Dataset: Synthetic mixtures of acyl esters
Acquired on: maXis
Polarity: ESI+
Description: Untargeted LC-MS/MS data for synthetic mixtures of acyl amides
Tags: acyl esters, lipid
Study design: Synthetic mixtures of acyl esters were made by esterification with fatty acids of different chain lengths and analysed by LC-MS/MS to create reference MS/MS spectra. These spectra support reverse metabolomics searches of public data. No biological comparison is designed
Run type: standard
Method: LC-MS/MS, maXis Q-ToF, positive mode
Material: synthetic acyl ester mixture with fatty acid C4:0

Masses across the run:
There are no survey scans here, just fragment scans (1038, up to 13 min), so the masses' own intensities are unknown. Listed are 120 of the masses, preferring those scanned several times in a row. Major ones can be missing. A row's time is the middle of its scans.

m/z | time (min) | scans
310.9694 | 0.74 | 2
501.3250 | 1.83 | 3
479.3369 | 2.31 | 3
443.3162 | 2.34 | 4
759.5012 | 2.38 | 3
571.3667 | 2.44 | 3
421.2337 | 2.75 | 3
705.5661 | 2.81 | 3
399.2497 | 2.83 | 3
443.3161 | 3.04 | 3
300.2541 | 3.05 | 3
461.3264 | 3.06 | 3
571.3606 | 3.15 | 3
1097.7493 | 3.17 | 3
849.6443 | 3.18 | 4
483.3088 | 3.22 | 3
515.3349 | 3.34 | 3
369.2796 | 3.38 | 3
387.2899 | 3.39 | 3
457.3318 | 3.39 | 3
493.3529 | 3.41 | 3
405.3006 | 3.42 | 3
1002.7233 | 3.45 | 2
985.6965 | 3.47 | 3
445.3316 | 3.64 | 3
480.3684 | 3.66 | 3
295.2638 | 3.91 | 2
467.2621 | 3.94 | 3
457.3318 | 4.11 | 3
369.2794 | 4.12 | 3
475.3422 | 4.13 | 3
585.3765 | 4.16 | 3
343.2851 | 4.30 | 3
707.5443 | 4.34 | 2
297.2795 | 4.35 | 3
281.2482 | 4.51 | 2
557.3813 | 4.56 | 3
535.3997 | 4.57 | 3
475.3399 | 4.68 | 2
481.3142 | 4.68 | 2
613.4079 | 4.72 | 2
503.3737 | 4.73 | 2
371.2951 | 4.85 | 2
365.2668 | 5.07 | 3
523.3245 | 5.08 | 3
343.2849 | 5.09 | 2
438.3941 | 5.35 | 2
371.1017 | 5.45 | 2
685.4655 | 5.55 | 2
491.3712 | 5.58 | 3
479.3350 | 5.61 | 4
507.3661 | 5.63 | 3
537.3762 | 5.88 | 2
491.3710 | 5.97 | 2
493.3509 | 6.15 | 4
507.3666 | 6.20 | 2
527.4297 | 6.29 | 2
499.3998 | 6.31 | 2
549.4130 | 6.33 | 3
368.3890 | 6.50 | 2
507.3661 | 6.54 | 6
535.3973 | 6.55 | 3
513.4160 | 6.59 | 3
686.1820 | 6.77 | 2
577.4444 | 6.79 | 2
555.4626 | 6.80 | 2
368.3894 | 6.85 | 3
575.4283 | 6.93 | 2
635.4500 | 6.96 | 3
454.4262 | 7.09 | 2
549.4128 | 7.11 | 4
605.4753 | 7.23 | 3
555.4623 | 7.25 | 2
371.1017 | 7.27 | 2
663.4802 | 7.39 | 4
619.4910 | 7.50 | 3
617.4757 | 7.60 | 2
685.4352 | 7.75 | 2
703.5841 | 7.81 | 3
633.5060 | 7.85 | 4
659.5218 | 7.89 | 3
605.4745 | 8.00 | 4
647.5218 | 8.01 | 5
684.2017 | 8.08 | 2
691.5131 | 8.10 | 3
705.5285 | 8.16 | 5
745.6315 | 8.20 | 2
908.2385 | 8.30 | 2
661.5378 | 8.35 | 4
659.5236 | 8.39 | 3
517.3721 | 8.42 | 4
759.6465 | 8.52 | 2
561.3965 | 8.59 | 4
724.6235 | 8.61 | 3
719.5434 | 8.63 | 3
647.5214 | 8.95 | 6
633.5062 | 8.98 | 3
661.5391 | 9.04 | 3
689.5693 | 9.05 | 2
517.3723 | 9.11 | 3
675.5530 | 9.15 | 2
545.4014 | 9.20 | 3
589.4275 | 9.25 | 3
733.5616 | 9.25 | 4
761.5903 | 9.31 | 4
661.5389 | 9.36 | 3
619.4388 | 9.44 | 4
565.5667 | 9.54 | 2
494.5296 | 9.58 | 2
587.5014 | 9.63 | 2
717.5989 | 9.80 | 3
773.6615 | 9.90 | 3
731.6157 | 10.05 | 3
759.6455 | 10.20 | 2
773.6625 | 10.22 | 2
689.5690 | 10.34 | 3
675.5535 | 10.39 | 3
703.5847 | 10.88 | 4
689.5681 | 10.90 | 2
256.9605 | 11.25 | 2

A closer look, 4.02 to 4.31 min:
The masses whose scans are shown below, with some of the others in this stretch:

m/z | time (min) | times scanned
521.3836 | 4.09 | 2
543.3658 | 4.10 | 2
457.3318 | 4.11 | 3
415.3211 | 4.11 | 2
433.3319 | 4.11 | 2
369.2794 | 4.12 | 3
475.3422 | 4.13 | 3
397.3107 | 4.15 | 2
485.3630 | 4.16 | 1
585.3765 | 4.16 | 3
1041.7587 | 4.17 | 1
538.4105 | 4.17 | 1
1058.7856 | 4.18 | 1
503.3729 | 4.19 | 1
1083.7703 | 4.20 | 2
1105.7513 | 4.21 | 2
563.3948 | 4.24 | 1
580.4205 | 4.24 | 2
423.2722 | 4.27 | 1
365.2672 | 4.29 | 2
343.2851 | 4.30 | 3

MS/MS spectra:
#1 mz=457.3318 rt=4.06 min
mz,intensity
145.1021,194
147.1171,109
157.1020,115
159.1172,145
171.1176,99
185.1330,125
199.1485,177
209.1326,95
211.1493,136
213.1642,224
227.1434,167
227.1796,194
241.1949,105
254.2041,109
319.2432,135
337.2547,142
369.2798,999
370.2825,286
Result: Level 3: related to the [M+H-2H2O]+ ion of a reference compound, CC(CCCC(=O)O)C1CCC2C3C(O)CC4CC(O)CCC4(C)C3CC(O)C12C, with +C4H6O (+70.0419 Da). That gives C29H45O4+. The link is tentative.
Fragment ions: 147.1171 = C11H15+; 159.1172 = C12H15+; 185.1330 = C14H17+; 199.1485 = C15H19+; 213.1642 = C16H21+; 227.1434 = C16H19O+; 227.1796 = C17H23+; 241.1949 = C18H25+; 369.2798 = C25H37O2+

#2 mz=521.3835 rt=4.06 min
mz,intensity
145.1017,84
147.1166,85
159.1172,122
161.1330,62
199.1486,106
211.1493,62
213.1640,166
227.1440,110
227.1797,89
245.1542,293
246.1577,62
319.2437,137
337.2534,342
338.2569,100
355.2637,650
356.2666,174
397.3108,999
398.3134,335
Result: Ion C31H53O6+, likely [M+H]+ of C31H52O6; structure open. Some main peaks are unassigned, so the spectrum may be mixed.

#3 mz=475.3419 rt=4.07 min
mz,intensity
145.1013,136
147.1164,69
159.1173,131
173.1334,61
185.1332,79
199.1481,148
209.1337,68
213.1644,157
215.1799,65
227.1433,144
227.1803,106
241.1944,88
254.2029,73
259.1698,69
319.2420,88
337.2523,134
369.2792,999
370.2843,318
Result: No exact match. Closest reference: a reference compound, COC(=O)CCC(C)C1CC(O)C2C3C(O)CC4CC(O)CCC4(C)C3CCC12C ([M+H-H2O]+ 405.2999), shifted by +70.0419 (+C4H6O). Ion formula C29H47O5+. The link is tentative.
Fragment ions: 145.1013 = C11H13+; 147.1164 = C11H15+; 159.1173 = C12H15+; 199.1481 = C15H19+; 213.1644 = C16H21+; 215.1799 = C16H23+; 227.1433 = C16H19O+; 241.1944 = C18H25+; 259.1698 = C17H23O2+; 369.2792 = C25H37O2+

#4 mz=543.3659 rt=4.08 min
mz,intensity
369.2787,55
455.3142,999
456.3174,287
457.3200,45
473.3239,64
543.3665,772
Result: Elutes with scan 2, and together they fit one molecule, C31H52O6, as [M+H]+ there and [M+Na]+ here. So this ion is probably C31H52NaO6+.
Fragment ions: 369.2787 = C25H37O2+; 543.3665 = C31H52NaO6+ precursor

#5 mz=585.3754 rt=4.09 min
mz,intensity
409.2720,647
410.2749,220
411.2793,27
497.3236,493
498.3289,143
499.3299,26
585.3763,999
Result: Ion C33H54NaO7+, likely [M+Na]+ of C33H54O7; structure open. Confidence 0.99. Class: Steroids and steroid derivatives.
Fragment ions: 409.2720 = C25H38NaO3+; 585.3763 = C33H54NaO7+ precursor
Chance of each structure for C33H54O7 [M+Na]+: 0.11 CCCC(=O)OC1CCC2(C)C(C1)CC(OC(=O)CCC)C1C2CC(O)C2(C)C(C(C)CCC(=O)OC)CCC12 (in silico); 0.06 CCCC(=O)OC1CCC2(C)C(C1)CC(O)C1C2CC(OC(=O)CCC)C2(C)C(C(C)CCC(=O)OC)CCC12 (in silico); 0.83 something else

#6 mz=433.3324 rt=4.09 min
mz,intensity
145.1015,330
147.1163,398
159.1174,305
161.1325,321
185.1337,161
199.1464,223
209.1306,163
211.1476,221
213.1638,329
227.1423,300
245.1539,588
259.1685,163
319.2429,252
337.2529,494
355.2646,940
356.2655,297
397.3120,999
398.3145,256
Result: The ion is C27H45O4+. Confidence 0.98. Class: Steroids and steroid derivatives.
Fragment ions: 145.1015 = C11H13+; 147.1163 = C11H15+; 159.1174 = C12H15+; 161.1325 = C12H17+; 211.1476 = C16H19+; 213.1638 = C16H21+; 227.1423 = C16H19O+; 245.1539 = C16H21O2+; 259.1685 = C17H23O2+; 319.2429 = C24H31+; 337.2529 = C24H33O+
Chance of each structure for C27H46O5 [M+H-H2O]+: 0.39 CC(C)OC(=O)CCC(C)C1CCC2C3C(O)CC4CC(O)CCC4(C)C3CC(O)C12C; 0.12 CCCOC(=O)CCC(C)C1CCC2C3C(O)CC4CC(O)CCC4(C)C3CC(O)C12C; 0.04 CC(C)OC1CC2CC(O)CCC2(C)C2CC(O)C3(C)C(C(C)CCC(=O)O)CCC3C12; 0.04 CC(C)OC1CCC2(C)C(C1)CC(O)C1C2CC(O)C2(C)C(C(C)CCC(=O)O)CCC12; 0.41 something else

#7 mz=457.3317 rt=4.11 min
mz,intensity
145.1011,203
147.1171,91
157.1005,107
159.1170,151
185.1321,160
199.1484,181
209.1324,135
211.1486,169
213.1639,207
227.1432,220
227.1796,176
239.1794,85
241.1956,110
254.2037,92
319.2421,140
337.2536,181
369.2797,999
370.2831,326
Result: Ion C29H45O4+, likely [M+H-2H2O]+ of C29H48O6; structure open. Confidence 0.82. Class: Steroids and steroid derivatives.
Fragment ions: 145.1011 = C11H13+; 147.1171 = C11H15+; 157.1005 = C12H13+; 159.1170 = C12H15+; 185.1321 = C14H17+; 199.1484 = C15H19+; 209.1324 = C16H17+; 211.1486 = C16H19+; 213.1639 = C16H21+; 227.1432 = C16H19O+; 227.1796 = C17H23+; 239.1794 = C18H23+; 241.1956 = C18H25+; 369.2797 = C25H37O2+

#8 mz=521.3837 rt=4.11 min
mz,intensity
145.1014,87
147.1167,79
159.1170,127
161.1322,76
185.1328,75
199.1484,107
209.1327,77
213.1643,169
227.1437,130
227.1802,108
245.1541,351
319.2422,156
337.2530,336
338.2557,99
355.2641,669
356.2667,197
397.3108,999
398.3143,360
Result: Ion C31H53O6+, likely [M+H]+ of C31H52O6; structure open. Some main peaks are unassigned, so the spectrum may be mixed.

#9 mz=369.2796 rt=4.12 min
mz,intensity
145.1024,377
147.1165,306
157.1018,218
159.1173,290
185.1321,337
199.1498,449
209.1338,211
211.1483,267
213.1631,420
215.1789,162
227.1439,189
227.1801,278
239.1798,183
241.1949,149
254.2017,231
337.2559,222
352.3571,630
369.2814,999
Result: Low-mass fragments fit 159.1173 C12H15+, 147.1165 C11H15+.

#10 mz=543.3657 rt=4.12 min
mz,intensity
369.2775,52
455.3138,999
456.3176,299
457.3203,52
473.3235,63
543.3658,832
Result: Elutes with scan 2, and together they fit one molecule, C31H52O6, as [M+H]+ there and [M+Na]+ here. So this ion is probably C31H52NaO6+.
Fragment ions: 369.2775 = C25H37O2+; 543.3658 = C31H52NaO6+ precursor

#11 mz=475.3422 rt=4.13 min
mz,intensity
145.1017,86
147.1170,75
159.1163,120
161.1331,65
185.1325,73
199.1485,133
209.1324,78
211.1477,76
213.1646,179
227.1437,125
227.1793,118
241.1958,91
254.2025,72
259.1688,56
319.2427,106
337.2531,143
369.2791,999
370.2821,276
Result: Elutes with scan 7, and together they fit one molecule, C29H48O6, as [M+H-2H2O]+ there and [M+H-H2O]+ here. That would make the ion C29H47O5+.
Fragment ions: 145.1017 = C11H13+; 147.1170 = C11H15+; 159.1163 = C12H15+; 161.1331 = C12H17+; 185.1325 = C14H17+; 199.1485 = C15H19+; 211.1477 = C16H19+; 227.1793 = C17H23+; 259.1688 = C17H23O2+; 369.2791 = C25H37O2+

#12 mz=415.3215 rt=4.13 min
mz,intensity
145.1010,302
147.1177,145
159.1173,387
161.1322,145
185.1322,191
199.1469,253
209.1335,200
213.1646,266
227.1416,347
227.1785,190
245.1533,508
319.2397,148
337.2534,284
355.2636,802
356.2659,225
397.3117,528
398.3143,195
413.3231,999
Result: The ion is C27H43O3+. Another ion of the same compound would help confirm this. Confidence 0.95.
Fragment ions: 145.1010 = C11H13+; 159.1173 = C12H15+; 161.1322 = C12H17+; 185.1322 = C14H17+; 199.1469 = C15H19+; 227.1416 = C16H19O+; 227.1785 = C17H23+; 245.1533 = C16H21O2+; 337.2534 = C24H33O+; 355.2636 = C24H35O2+

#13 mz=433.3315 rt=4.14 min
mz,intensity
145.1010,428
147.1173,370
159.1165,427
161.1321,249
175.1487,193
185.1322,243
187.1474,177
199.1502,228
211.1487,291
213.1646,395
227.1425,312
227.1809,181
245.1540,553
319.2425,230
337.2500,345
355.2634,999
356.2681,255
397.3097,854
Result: The ion is C27H45O4+. Confidence 0.98. Class: Steroids and steroid derivatives.
Fragment ions: 145.1010 = C11H13+; 147.1173 = C11H15+; 159.1165 = C12H15+; 161.1321 = C12H17+; 175.1487 = C13H19+; 185.1322 = C14H17+; 187.1474 = C14H19+; 211.1487 = C16H19+; 227.1425 = C16H19O+; 245.1540 = C16H21O2+; 319.2425 = C24H31+; 355.2634 = C24H35O2+; 397.3097 = C27H41O2+
Chance of each structure for C27H46O5 [M+H-H2O]+: 0.39 CC(C)OC(=O)CCC(C)C1CCC2C3C(O)CC4CC(O)CCC4(C)C3CC(O)C12C; 0.12 CCCOC(=O)CCC(C)C1CCC2C3C(O)CC4CC(O)CCC4(C)C3CC(O)C12C; 0.04 CC(C)OC1CC2CC(O)CCC2(C)C2CC(O)C3(C)C(C(C)CCC(=O)O)CCC3C12; 0.04 CC(C)OC1CCC2(C)C(C1)CC(O)C1C2CC(O)C2(C)C(C(C)CCC(=O)O)CCC12; 0.41 something else

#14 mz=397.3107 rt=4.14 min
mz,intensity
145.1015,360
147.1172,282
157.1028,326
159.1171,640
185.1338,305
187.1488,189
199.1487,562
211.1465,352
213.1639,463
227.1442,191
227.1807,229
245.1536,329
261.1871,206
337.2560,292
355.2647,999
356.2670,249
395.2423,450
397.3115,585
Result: Best ion formula, uncertain: C27H41O2+. Possibly formed in the source.

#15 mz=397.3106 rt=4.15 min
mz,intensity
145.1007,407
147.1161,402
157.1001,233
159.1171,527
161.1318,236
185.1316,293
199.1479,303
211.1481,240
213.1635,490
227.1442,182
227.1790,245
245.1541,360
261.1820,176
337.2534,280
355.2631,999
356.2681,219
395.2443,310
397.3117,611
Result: Best ion formula, uncertain: C27H41O2+. Confidence 0.50.
Fragment ions: 145.1007 = C11H13+; 147.1161 = C11H15+; 157.1001 = C12H13+; 159.1171 = C12H15+; 161.1318 = C12H17+; 185.1316 = C14H17+; 199.1479 = C15H19+; 211.1481 = C16H19+; 213.1635 = C16H21+; 227.1790 = C17H23+; 245.1541 = C16H21O2+; 337.2534 = C24H33O+; 355.2631 = C24H35O2+; 397.3117 = C27H41O2+ precursor

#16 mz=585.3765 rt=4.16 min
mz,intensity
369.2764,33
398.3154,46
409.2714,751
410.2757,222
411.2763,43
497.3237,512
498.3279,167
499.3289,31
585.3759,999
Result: Ion C33H54NaO7+, likely [M+Na]+ of C33H54O7; structure open. Confidence 0.98. Class: Steroids and steroid derivatives.
Fragment ions: 409.2714 = C25H38NaO3+; 585.3759 = C33H54NaO7+ precursor
Chance of each structure for C33H54O7 [M+Na]+: 0.11 CCCC(=O)OC1CCC2(C)C(C1)CC(OC(=O)CCC)C1C2CC(O)C2(C)C(C(C)CCC(=O)OC)CCC12 (in silico); 0.06 CCCC(=O)OC1CCC2(C)C(C1)CC(O)C1C2CC(OC(=O)CCC)C2(C)C(C(C)CCC(=O)OC)CCC12 (in silico); 0.83 something else

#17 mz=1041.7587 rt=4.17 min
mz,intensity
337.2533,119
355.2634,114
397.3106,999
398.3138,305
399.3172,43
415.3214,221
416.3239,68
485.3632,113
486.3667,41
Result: Elutes with scan 2, and the two masses fit one molecule, C31H52O6, as [M+H]+ there and [2M+H]+ here. So this ion is probably C62H105O12+.
Fragment ions: 337.2533 = C24H33O+; 355.2634 = C24H35O2+; 397.3106 = C27H41O2+; 415.3214 = C27H43O3+; 485.3632 = C31H49O4+

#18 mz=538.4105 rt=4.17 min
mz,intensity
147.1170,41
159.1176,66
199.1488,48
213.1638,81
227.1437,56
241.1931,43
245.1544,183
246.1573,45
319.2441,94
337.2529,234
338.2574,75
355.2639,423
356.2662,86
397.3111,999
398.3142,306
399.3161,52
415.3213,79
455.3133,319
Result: Elutes with scan 2, and the two masses fit one molecule, C31H52O6, as [M+H]+ there and [M+NH4]+ here. The ion is then C31H56NO6+.

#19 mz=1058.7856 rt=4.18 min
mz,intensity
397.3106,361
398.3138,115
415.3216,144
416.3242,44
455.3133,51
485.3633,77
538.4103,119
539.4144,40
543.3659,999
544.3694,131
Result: The ion is C62H108NO12+. Another ion of the same compound would help confirm this. Some main peaks are unassigned, so the spectrum may be mixed.

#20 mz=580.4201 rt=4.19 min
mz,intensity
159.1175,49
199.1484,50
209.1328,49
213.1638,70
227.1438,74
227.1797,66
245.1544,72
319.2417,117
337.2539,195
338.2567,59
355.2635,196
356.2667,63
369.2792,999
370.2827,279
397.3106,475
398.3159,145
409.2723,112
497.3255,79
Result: Comes out with scan 5, and together they fit one molecule, C33H54O7, as [M+Na]+ there and [M+NH4]+ here. That would make the ion C33H58NO7+.

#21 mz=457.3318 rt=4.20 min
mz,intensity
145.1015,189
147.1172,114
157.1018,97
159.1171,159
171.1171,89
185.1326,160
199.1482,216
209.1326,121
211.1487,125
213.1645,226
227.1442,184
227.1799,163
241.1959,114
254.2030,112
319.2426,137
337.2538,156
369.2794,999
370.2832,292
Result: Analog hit: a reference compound | CC(CCCC(=O)O)C1CCC2C3C(O)CC4CC(O)CCC4(C)C3CC(O)C12C | [M+H-2H2O]+ | delta +70.0419 | +C4H6O. Ion formula C29H45O4+. The link is tentative.
Fragment ions: 145.1015 = C11H13+; 147.1172 = C11H15+; 157.1018 = C12H13+; 159.1171 = C12H15+; 171.1171 = C13H15+; 185.1326 = C14H17+; 199.1482 = C15H19+; 211.1487 = C16H19+; 227.1799 = C17H23+; 254.2030 = C19H26+•; 369.2794 = C25H37O2+

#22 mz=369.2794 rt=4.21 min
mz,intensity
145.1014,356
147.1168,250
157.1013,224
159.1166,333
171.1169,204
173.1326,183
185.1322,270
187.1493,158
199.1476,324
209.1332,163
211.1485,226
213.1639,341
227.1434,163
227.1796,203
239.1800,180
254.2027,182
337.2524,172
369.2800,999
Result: The ion is C25H37O2+. Confidence 0.99. Class: Steroids and steroid derivatives.
Fragment ions: 145.1014 = C11H13+; 147.1168 = C11H15+; 157.1013 = C12H13+; 159.1166 = C12H15+; 171.1169 = C13H15+; 173.1326 = C13H17+; 185.1322 = C14H17+; 199.1476 = C15H19+; 211.1485 = C16H19+; 213.1639 = C16H21+; 227.1434 = C16H19O+; 227.1796 = C17H23+; 239.1800 = C18H23+; 254.2027 = C19H26+•; 337.2524 = C24H33O+; 369.2800 = C25H37O2+ precursor

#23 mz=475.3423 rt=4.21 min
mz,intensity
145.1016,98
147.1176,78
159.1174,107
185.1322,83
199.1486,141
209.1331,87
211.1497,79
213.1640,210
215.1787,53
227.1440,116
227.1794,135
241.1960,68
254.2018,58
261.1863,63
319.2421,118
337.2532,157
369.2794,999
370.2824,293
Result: Comes out with scan 7, and together they fit one molecule, C29H48O6, as [M+H-2H2O]+ there and [M+H-H2O]+ here. So this ion is probably C29H47O5+.
Fragment ions: 145.1016 = C11H13+; 147.1176 = C11H15+; 159.1174 = C12H15+; 185.1322 = C14H17+; 199.1486 = C15H19+; 209.1331 = C16H17+; 213.1640 = C16H21+; 215.1787 = C16H23+; 227.1794 = C17H23+; 369.2794 = C25H37O2+

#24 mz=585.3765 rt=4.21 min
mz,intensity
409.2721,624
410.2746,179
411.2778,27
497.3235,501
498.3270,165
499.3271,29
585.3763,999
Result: Ion C33H54NaO7+, likely [M+Na]+ of C33H54O7; structure open. Confidence 0.99. Class: Steroids and steroid derivatives.
Fragment ions: 409.2721 = C25H38NaO3+; 585.3763 = C33H54NaO7+ precursor
Chance of each structure for C33H54O7 [M+Na]+: 0.11 CCCC(=O)OC1CCC2(C)C(C1)CC(OC(=O)CCC)C1C2CC(O)C2(C)C(C(C)CCC(=O)OC)CCC12 (in silico); 0.06 CCCC(=O)OC1CCC2(C)C(C1)CC(O)C1C2CC(OC(=O)CCC)C2(C)C(C(C)CCC(=O)OC)CCC12 (in silico); 0.83 something else

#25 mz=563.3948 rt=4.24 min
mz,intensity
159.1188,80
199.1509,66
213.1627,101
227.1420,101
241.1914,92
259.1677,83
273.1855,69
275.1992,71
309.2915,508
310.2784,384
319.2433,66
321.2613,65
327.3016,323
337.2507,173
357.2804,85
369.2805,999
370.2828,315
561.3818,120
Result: Comes out with scan 5, and the two masses fit one molecule, C33H54O7, as [M+Na]+ there and [M+H]+ here. So this ion is probably C33H55O7+.

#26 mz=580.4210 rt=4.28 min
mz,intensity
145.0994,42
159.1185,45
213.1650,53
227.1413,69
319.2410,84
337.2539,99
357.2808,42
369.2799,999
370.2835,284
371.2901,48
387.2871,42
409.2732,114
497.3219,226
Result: Appears at about the same time as scan 5, and the two masses fit one molecule, C33H54O7, as [M+Na]+ there and [M+NH4]+ here. That would make the ion C33H58NO7+.

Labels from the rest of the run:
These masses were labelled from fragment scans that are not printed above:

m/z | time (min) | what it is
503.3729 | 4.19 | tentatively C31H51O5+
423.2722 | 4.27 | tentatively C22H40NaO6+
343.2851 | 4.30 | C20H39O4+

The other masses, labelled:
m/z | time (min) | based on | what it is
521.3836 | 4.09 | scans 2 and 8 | probably C31H52O6 [M+H]+ (the spectrum may be mixed)
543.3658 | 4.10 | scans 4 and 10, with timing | probably [M+Na]+ of the molecule that gives 521.3836 (C31H52O6)
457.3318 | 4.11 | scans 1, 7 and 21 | probably C29H48O6 [M+H-2H2O]+
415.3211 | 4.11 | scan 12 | probably C27H43O3+
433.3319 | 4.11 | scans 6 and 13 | C27H45O4+
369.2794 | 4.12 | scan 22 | C25H37O2+
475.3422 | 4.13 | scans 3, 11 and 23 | C29H47O5+
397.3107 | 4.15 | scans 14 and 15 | tentatively C27H41O2+
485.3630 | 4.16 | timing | probably [M+H-2H2O]+ of the molecule that gives 521.3836 (C31H52O6)
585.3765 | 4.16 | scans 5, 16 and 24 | probably C33H54O7 [M+Na]+
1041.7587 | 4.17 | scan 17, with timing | probably [2M+H]+ of the molecule that gives 521.3836 (C31H52O6)
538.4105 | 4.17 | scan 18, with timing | probably [M+NH4]+ of the molecule that gives 521.3836 (C31H52O6)
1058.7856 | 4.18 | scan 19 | probably C62H108NO12+ (the spectrum may be mixed)
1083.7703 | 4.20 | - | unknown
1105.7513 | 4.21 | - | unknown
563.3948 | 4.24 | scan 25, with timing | probably [M+H]+ of the molecule that gives 585.3765 (C33H54O7)
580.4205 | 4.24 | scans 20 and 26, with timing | probably [M+NH4]+ of the molecule that gives 585.3765 (C33H54O7)
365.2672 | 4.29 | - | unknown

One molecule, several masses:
- At 4.09 min, 5 masses probably come from one molecule, C31H52O6: 521.3836 [M+H]+, 543.3658 [M+Na]+, 538.4105 [M+NH4]+, 485.3630 [M+H-2H2O]+ and 1041.7587 [2M+H]+.
- At 4.16 min, 3 masses probably come from one molecule, C33H54O7: 585.3765 [M+Na]+, 563.3948 [M+H]+ and 580.4205 [M+NH4]+.